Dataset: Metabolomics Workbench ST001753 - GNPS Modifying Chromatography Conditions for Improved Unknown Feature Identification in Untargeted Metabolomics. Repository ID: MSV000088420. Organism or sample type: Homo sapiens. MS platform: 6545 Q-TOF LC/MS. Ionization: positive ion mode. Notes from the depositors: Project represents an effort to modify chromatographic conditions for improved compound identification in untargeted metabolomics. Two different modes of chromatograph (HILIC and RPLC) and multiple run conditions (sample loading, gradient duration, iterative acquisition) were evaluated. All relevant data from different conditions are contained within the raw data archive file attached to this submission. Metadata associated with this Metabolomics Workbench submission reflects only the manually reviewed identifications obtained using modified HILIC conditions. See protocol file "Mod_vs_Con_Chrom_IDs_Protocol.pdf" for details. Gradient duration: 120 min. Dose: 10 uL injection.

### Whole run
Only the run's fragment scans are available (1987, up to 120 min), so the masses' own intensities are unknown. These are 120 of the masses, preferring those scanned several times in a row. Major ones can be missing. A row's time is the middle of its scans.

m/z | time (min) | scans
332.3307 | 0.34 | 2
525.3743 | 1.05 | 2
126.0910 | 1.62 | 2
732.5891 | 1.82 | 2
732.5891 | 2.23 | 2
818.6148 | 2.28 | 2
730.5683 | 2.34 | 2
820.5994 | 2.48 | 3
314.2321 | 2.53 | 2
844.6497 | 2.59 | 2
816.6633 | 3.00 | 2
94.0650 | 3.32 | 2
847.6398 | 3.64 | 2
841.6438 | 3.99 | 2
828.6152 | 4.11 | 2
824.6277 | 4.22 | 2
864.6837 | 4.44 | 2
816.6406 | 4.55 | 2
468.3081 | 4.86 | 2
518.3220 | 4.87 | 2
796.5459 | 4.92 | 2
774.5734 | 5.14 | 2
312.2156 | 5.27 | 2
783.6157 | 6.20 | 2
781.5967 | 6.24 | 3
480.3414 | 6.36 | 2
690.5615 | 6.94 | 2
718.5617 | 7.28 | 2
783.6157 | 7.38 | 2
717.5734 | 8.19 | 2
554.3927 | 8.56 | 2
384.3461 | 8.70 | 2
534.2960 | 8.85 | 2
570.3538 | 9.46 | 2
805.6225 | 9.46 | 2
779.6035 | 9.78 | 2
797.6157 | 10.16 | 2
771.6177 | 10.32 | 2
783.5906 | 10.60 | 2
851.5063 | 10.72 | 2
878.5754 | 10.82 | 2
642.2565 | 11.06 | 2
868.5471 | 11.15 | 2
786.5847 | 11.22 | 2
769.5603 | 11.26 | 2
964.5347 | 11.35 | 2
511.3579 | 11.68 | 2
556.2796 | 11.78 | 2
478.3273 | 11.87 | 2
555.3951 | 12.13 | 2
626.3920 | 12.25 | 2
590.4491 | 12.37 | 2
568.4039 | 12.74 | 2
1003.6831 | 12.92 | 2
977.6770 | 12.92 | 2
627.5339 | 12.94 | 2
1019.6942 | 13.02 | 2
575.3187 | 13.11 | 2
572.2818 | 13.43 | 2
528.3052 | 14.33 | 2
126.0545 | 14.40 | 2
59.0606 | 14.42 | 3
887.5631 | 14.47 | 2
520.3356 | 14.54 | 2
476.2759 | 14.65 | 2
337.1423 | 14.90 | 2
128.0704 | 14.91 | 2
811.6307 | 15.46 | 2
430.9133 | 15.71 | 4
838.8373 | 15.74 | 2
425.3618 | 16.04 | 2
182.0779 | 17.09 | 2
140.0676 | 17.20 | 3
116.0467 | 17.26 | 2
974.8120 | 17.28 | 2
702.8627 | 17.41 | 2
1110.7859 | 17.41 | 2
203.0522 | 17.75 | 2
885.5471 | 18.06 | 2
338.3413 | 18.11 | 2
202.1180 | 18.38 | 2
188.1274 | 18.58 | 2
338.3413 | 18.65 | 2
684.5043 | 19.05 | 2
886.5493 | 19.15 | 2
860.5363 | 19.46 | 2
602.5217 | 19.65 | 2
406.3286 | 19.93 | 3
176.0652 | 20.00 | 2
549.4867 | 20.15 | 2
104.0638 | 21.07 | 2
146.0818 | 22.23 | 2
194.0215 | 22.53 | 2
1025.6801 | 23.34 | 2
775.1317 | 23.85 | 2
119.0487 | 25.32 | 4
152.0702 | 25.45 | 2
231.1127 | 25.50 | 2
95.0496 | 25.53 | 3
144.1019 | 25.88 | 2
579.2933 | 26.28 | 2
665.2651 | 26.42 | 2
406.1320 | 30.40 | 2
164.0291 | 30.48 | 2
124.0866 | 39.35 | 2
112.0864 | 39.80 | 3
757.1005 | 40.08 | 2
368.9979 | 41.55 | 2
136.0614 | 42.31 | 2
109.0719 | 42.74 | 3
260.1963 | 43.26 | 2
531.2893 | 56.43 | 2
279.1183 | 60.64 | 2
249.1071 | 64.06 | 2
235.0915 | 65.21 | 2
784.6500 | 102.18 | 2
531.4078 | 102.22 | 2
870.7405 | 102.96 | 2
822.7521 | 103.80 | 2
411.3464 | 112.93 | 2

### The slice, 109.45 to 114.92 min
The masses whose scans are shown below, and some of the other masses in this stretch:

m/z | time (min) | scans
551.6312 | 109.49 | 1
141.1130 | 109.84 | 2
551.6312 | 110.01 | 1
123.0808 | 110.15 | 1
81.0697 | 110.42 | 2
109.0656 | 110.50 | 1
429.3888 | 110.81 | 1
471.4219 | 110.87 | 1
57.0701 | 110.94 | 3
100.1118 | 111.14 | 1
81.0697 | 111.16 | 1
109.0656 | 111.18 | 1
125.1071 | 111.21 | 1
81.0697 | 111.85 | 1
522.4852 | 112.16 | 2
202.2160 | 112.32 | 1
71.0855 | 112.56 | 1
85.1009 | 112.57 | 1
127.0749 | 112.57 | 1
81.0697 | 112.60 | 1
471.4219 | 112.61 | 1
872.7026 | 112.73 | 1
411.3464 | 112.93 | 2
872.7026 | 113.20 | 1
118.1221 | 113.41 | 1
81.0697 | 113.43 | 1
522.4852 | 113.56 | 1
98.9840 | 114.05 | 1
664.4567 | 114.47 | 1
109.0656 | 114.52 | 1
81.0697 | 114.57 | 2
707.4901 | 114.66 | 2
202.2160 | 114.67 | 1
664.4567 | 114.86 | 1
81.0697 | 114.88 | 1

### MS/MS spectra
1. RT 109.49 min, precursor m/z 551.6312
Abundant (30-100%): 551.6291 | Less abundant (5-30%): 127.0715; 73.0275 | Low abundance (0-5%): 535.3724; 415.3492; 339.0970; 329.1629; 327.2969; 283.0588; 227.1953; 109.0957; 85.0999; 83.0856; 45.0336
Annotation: Fragments with one fitting formula: 83.0856 C6H11+, 73.0275 C3H5O2+, 45.0336 C2H5O+.

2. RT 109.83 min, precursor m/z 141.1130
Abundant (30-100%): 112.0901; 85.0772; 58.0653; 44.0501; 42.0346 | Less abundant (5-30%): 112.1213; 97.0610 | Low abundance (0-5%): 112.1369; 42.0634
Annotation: Tentative composition C6H13N4+. Another ion of the same compound would help confirm this.

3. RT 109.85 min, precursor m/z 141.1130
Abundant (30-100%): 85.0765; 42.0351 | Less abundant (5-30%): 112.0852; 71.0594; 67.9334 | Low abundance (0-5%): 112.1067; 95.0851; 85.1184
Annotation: Tentative composition C6H13N4+. Another ion of the same compound would help confirm this.
Annotated peaks:
85.0765 C4H9N2+ loss of C2H4N2
71.0594 C3H7N2+ loss of C3H6N2

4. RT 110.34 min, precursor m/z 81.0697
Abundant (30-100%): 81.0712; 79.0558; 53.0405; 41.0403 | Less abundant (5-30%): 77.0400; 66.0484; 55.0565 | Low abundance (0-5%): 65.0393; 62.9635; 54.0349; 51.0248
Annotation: Tentative composition C6H9+. Possibly formed in the source. Some main peaks are unassigned, so the spectrum may be mixed.

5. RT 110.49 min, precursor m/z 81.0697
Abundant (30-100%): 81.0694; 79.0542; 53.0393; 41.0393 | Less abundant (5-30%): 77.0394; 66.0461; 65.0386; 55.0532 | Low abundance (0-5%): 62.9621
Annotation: Tentative composition C6H9+.
Annotated peaks:
81.0694 precursor
65.0386 C5H5+ loss of CH4
55.0532 C4H7+ loss of C2H2
53.0393 C4H5+ loss of C2H4
41.0393 C3H5+ loss of C3H4

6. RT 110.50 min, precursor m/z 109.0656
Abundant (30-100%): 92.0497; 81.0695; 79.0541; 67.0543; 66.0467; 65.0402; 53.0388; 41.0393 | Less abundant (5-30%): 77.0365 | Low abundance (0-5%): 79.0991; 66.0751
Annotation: Likely formula C7H8O ([M+H]+, ion C7H9O+).
Annotated peaks:
81.0695 C6H9+ loss of CO
79.0541 C6H7+ loss of CH2O
67.0543 C5H7+ loss of C2H2O
53.0388 C4H5+ loss of C3H4O
41.0393 C3H5+ loss of C4H4O

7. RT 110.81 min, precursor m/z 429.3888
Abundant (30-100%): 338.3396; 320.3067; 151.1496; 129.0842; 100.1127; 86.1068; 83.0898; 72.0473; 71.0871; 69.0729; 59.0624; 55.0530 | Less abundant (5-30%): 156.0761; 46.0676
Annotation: Fragments with one fitting formula: 156.0761 C6H10N3O2+, 100.1127 C6H14N+.

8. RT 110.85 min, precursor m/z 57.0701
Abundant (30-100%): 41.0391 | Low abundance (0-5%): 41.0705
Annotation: Tentative composition C4H9+. Possibly formed in the source.
Annotated peaks:
41.0391 C3H5+ loss of CH4

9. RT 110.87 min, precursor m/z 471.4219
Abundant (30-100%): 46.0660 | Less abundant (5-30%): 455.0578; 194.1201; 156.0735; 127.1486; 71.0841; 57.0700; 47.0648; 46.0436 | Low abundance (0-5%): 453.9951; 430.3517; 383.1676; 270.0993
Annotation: Fragments with one fitting formula: 127.1486 C9H19+, 57.0700 C4H9+, 46.0660 C2H8N+.

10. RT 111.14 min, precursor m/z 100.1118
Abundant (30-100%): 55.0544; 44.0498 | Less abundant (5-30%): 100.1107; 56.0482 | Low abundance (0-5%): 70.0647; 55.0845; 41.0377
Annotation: Likely formula C6H13N ([M+H]+, ion C6H14N+).
Annotated peaks:
55.0544 C4H7+ loss of C2H7N
44.0498 C2H6N+ loss of C4H8
Structure candidates for C6H13N [M+H]+, most likely first:
0.06 CC1CCCCN1
0.04 Hexamethyleneimine, C1CCCNCC1
0.03 4-Methylpiperidine, CC1CCNCC1
0.87 other

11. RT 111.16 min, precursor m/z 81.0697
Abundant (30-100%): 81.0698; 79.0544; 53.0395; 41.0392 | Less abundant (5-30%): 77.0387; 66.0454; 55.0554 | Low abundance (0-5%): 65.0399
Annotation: Tentative composition C6H9+.
Annotated peaks:
81.0698 precursor
53.0395 C4H5+ loss of C2H4
41.0392 C3H5+ loss of C3H4

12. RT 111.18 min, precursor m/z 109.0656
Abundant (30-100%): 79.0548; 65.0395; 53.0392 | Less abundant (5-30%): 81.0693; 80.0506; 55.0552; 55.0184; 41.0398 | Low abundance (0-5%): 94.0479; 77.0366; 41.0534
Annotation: Likely formula C7H8O ([M+H]+, ion C7H9O+).
Annotated peaks:
81.0693 C6H9+ loss of CO
79.0548 C6H7+ loss of CH2O
65.0395 C5H5+ loss of C2H4O
55.0552 C4H7+ loss of C3H2O
55.0184 C3H3O+ loss of C4H6
53.0392 C4H5+ loss of C3H4O

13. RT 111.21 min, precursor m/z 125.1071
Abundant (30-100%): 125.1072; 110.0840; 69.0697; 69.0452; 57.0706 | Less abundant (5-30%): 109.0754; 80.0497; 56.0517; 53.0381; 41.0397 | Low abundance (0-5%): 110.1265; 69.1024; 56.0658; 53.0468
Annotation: Ion formula C7H13N2+; adduct and structure open.
Annotated peaks:
125.1072 precursor
109.0754 C6H9N2+ loss of CH4
80.0497 C5H6N+ loss of C2H7N
69.0697 C5H9+ loss of C2H4N2
69.0452 C3H5N2+ loss of C4H8
57.0706 C4H9+ loss of C3H4N2
53.0381 C4H5+ loss of C3H8N2

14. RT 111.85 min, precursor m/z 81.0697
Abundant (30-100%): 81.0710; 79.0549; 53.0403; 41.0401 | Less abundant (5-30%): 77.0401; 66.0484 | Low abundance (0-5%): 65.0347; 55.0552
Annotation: Ion formula C6H9+; adduct and structure open. Possibly formed in the source.

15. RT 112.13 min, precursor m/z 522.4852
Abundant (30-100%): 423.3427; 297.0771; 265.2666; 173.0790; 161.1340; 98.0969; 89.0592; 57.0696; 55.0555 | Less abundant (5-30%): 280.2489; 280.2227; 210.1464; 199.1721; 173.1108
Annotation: Fragments with one fitting formula: 98.0969 C6H12N+, 89.0592 C4H9O2+, 57.0696 C4H9+. Often a marker: 89.0592 (polyethylene glycol unit); isomers are possible.

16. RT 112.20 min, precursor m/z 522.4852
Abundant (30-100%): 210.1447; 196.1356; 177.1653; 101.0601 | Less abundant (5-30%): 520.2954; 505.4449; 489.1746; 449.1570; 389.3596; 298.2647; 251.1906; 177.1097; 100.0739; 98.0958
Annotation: Fragments with one fitting formula: 101.0601 C5H9O2+, 98.0958 C6H12N+.

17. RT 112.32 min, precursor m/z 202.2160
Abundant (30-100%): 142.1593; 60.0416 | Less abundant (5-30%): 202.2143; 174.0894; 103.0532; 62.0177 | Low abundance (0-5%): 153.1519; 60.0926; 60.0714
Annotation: Likely formula C12H27NO ([M+H]+, ion C12H28NO+).
Annotated peaks:
202.2143 precursor
142.1593 C9H20N+ loss of C3H8O

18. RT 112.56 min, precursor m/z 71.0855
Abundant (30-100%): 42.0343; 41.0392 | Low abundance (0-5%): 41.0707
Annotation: Ion formula C5H11+; adduct and structure open.
Annotated peaks:
41.0392 C3H5+ loss of C2H6

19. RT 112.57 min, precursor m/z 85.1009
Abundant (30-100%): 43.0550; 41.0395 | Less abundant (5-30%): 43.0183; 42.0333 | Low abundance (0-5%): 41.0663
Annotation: Ion formula C6H13+; adduct and structure open.
Annotated peaks:
43.0550 C3H7+ loss of C3H6
41.0395 C3H5+ loss of C3H8

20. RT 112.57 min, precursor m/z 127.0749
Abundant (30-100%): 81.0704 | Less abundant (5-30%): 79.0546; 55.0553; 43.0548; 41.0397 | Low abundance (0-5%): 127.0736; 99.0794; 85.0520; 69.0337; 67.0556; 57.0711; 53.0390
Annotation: Ion formula C7H11O2+; adduct and structure open.
Annotated peaks:
99.0794 C6H11O+ loss of CO
81.0704 C6H9+ loss of CH2O2
79.0546 C6H7+ loss of CH4O2
55.0553 C4H7+ loss of C3H4O2
53.0390 C4H5+ loss of C3H6O2
43.0548 C3H7+ loss of C4H4O2

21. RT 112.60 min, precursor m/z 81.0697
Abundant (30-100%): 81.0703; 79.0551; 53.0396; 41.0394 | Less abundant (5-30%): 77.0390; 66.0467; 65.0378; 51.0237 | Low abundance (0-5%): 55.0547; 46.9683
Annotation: Tentative composition C6H9+.
Annotated peaks:
81.0703 precursor
65.0378 C5H5+ loss of CH4
53.0396 C4H5+ loss of C2H4
51.0237 C4H3+ loss of C2H6
41.0394 C3H5+ loss of C3H4

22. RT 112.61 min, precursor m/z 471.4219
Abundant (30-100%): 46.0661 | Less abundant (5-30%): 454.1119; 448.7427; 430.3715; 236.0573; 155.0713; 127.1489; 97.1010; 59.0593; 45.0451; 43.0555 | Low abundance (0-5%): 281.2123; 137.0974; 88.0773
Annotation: Fragments with one fitting formula: 155.0713 C8H11O3+, 127.1489 C9H19+, 97.1010 C7H13+, 59.0593 C2H7N2+, 46.0661 C2H8N+.

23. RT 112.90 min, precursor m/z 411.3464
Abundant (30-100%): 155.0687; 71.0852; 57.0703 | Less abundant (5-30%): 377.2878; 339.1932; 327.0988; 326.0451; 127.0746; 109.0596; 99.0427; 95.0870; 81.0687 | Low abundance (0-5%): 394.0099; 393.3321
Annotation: Fragments with one fitting formula: 71.0852 C5H11+, 57.0703 C4H9+.

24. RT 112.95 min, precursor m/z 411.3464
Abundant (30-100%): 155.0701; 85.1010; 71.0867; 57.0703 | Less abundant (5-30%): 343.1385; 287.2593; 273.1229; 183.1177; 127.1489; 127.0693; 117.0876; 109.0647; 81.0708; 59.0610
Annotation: Likely formula C25H46O4 ([M+H]+, ion C25H47O4+). Likely class: Fatty Acyls.
Annotated peaks:
287.2593 C17H35O3+
183.1177 C14H15+
155.0701 C8H11O3+
127.1489 C9H19+
109.0647 C7H9O+
85.1010 C6H13+
81.0708 C6H9+
57.0703 C4H9+
Structure candidates for C25H46O4 [M+H]+, most likely first:
0.10 CC(C)CCCCCCOC(=O)C1CCCCC1C(=O)OCCCCCC(C)C
0.90 other

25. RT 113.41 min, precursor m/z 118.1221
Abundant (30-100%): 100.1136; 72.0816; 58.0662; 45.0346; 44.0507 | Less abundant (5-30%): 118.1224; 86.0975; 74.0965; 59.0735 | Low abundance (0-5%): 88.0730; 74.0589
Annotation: C6H15NO, seen as [M+H]+. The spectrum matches N,N-Diethylethanolamine, CCN(CC)CCO (MSI level 2). Belongs to Organic nitrogen compounds / Organonitrogen compounds.
Annotated peaks:
118.1224 precursor
74.0965 C4H12N+ loss of C2H4O
72.0816 C4H10N+ loss of C2H6O
58.0662 C3H8N+ loss of C3H8O

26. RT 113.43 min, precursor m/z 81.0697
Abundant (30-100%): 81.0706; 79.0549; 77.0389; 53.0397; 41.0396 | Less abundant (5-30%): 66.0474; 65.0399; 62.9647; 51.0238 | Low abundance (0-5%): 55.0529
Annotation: Tentative composition C6H9+.

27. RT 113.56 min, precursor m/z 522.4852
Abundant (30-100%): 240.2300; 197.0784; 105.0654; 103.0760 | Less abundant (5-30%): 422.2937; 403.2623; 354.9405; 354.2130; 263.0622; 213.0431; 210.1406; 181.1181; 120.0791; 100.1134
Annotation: Fragments with one fitting formula: 105.0654 C3H9N2O2+, 103.0760 C5H11O2+.

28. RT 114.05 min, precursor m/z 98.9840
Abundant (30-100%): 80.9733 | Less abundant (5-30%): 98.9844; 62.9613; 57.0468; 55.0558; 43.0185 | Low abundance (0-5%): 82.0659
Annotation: Precursor loses H2O to 80.9733.

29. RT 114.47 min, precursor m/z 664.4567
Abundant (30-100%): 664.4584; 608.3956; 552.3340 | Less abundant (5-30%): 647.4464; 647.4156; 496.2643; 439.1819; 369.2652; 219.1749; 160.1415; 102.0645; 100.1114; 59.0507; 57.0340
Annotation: Precursor loses C4H8 to 608.3956. Fragments with one fitting formula: 100.1114 C6H14N+, 57.0340 C3H5O+.

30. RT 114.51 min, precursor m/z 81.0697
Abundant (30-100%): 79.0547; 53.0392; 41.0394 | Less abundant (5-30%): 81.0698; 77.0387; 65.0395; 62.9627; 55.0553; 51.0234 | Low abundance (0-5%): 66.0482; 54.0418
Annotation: Tentative composition C6H9+.
Annotated peaks:
81.0698 precursor
65.0395 C5H5+ loss of CH4
53.0392 C4H5+ loss of C2H4
51.0234 C4H3+ loss of C2H6
41.0394 C3H5+ loss of C3H4

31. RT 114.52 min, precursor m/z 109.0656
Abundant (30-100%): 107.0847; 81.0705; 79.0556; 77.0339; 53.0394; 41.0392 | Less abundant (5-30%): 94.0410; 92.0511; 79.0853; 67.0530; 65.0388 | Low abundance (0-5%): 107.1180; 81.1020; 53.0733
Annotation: Precursor loses CO to 81.0705, CH2O to 79.0556. Fragments with one fitting formula: 81.0705 C6H9+, 65.0388 C5H5+, 53.0394 C4H5+, 41.0392 C3H5+.

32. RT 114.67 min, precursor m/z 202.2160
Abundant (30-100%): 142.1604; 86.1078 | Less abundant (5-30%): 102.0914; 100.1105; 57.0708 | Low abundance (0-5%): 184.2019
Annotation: Tentative composition C12H28NO+. The call may need more than this one scan.

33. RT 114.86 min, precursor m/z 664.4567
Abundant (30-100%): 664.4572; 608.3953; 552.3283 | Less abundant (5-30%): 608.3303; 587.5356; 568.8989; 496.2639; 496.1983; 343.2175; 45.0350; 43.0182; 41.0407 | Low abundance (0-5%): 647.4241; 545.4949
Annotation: Precursor loses C4H8 to 608.3953. Fragments with one fitting formula: 43.0182 C2H3O+. Tentative formulas, best first: C34H67NO9P+, score 0.09.

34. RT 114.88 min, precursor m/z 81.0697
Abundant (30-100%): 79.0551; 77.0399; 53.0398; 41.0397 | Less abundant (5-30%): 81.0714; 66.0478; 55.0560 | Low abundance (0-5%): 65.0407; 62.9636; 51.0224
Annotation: Tentative composition C6H9+. Possibly formed in the source.

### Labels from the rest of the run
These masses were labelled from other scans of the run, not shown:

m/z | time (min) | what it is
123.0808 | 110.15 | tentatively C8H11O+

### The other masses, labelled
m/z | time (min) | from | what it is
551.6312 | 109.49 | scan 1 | no label
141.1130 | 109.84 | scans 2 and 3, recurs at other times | tentatively C6H13N4+ (perhaps background, or a peak's tail)
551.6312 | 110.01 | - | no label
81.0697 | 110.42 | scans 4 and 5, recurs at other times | tentatively C6H9+ (the spectrum may be mixed) (perhaps background, or a peak's tail)
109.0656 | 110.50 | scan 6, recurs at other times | probably C7H8O [M+H]+ (perhaps background, or a peak's tail)
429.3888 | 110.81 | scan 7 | no label
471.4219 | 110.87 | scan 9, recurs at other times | no label (perhaps background, or a peak's tail)
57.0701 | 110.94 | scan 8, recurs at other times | tentatively C4H9+ (perhaps background, or a peak's tail)
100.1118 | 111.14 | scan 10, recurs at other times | probably C6H13N [M+H]+ (perhaps background, or a peak's tail)
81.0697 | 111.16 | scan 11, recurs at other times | tentatively C6H9+ (perhaps background, or a peak's tail)
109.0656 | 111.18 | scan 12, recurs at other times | probably C7H8O [M+H]+ (perhaps background, or a peak's tail)
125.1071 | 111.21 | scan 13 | C7H13N2+
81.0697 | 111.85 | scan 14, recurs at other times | probably C6H9+ (perhaps background, or a peak's tail)
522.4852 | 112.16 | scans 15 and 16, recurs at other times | no label (perhaps background, or a peak's tail)
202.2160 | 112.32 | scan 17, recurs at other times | probably C12H27NO [M+H]+ (perhaps background, or a peak's tail)
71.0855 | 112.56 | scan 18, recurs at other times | C5H11+ (perhaps background, or a peak's tail)
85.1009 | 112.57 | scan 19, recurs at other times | C6H13+ (perhaps background, or a peak's tail)
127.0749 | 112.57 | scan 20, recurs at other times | C7H11O2+ (perhaps background, or a peak's tail)
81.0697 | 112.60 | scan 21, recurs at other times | tentatively C6H9+ (perhaps background, or a peak's tail)
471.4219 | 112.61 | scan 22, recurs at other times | no label (perhaps background, or a peak's tail)
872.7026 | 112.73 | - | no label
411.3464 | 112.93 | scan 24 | probably C25H46O4 [M+H]+
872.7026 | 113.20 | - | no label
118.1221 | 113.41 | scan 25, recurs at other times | putatively N,N-Diethylethanolamine, C6H15NO [M+H]+, usually a lab contaminant (perhaps background, or a peak's tail)
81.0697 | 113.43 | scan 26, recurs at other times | tentatively C6H9+ (perhaps background, or a peak's tail)
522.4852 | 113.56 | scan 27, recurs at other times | no label (perhaps background, or a peak's tail)
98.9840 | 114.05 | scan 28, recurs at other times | no label (perhaps background, or a peak's tail)
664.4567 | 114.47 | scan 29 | no label
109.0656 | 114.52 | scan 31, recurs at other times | no label (perhaps background, or a peak's tail)
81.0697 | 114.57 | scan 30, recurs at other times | tentatively C6H9+ (perhaps background, or a peak's tail)
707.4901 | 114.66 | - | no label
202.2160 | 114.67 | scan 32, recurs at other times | tentatively C12H28NO+ (perhaps background, or a peak's tail)
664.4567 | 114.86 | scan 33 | no label
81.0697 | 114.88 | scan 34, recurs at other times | tentatively C6H9+ (perhaps background, or a peak's tail)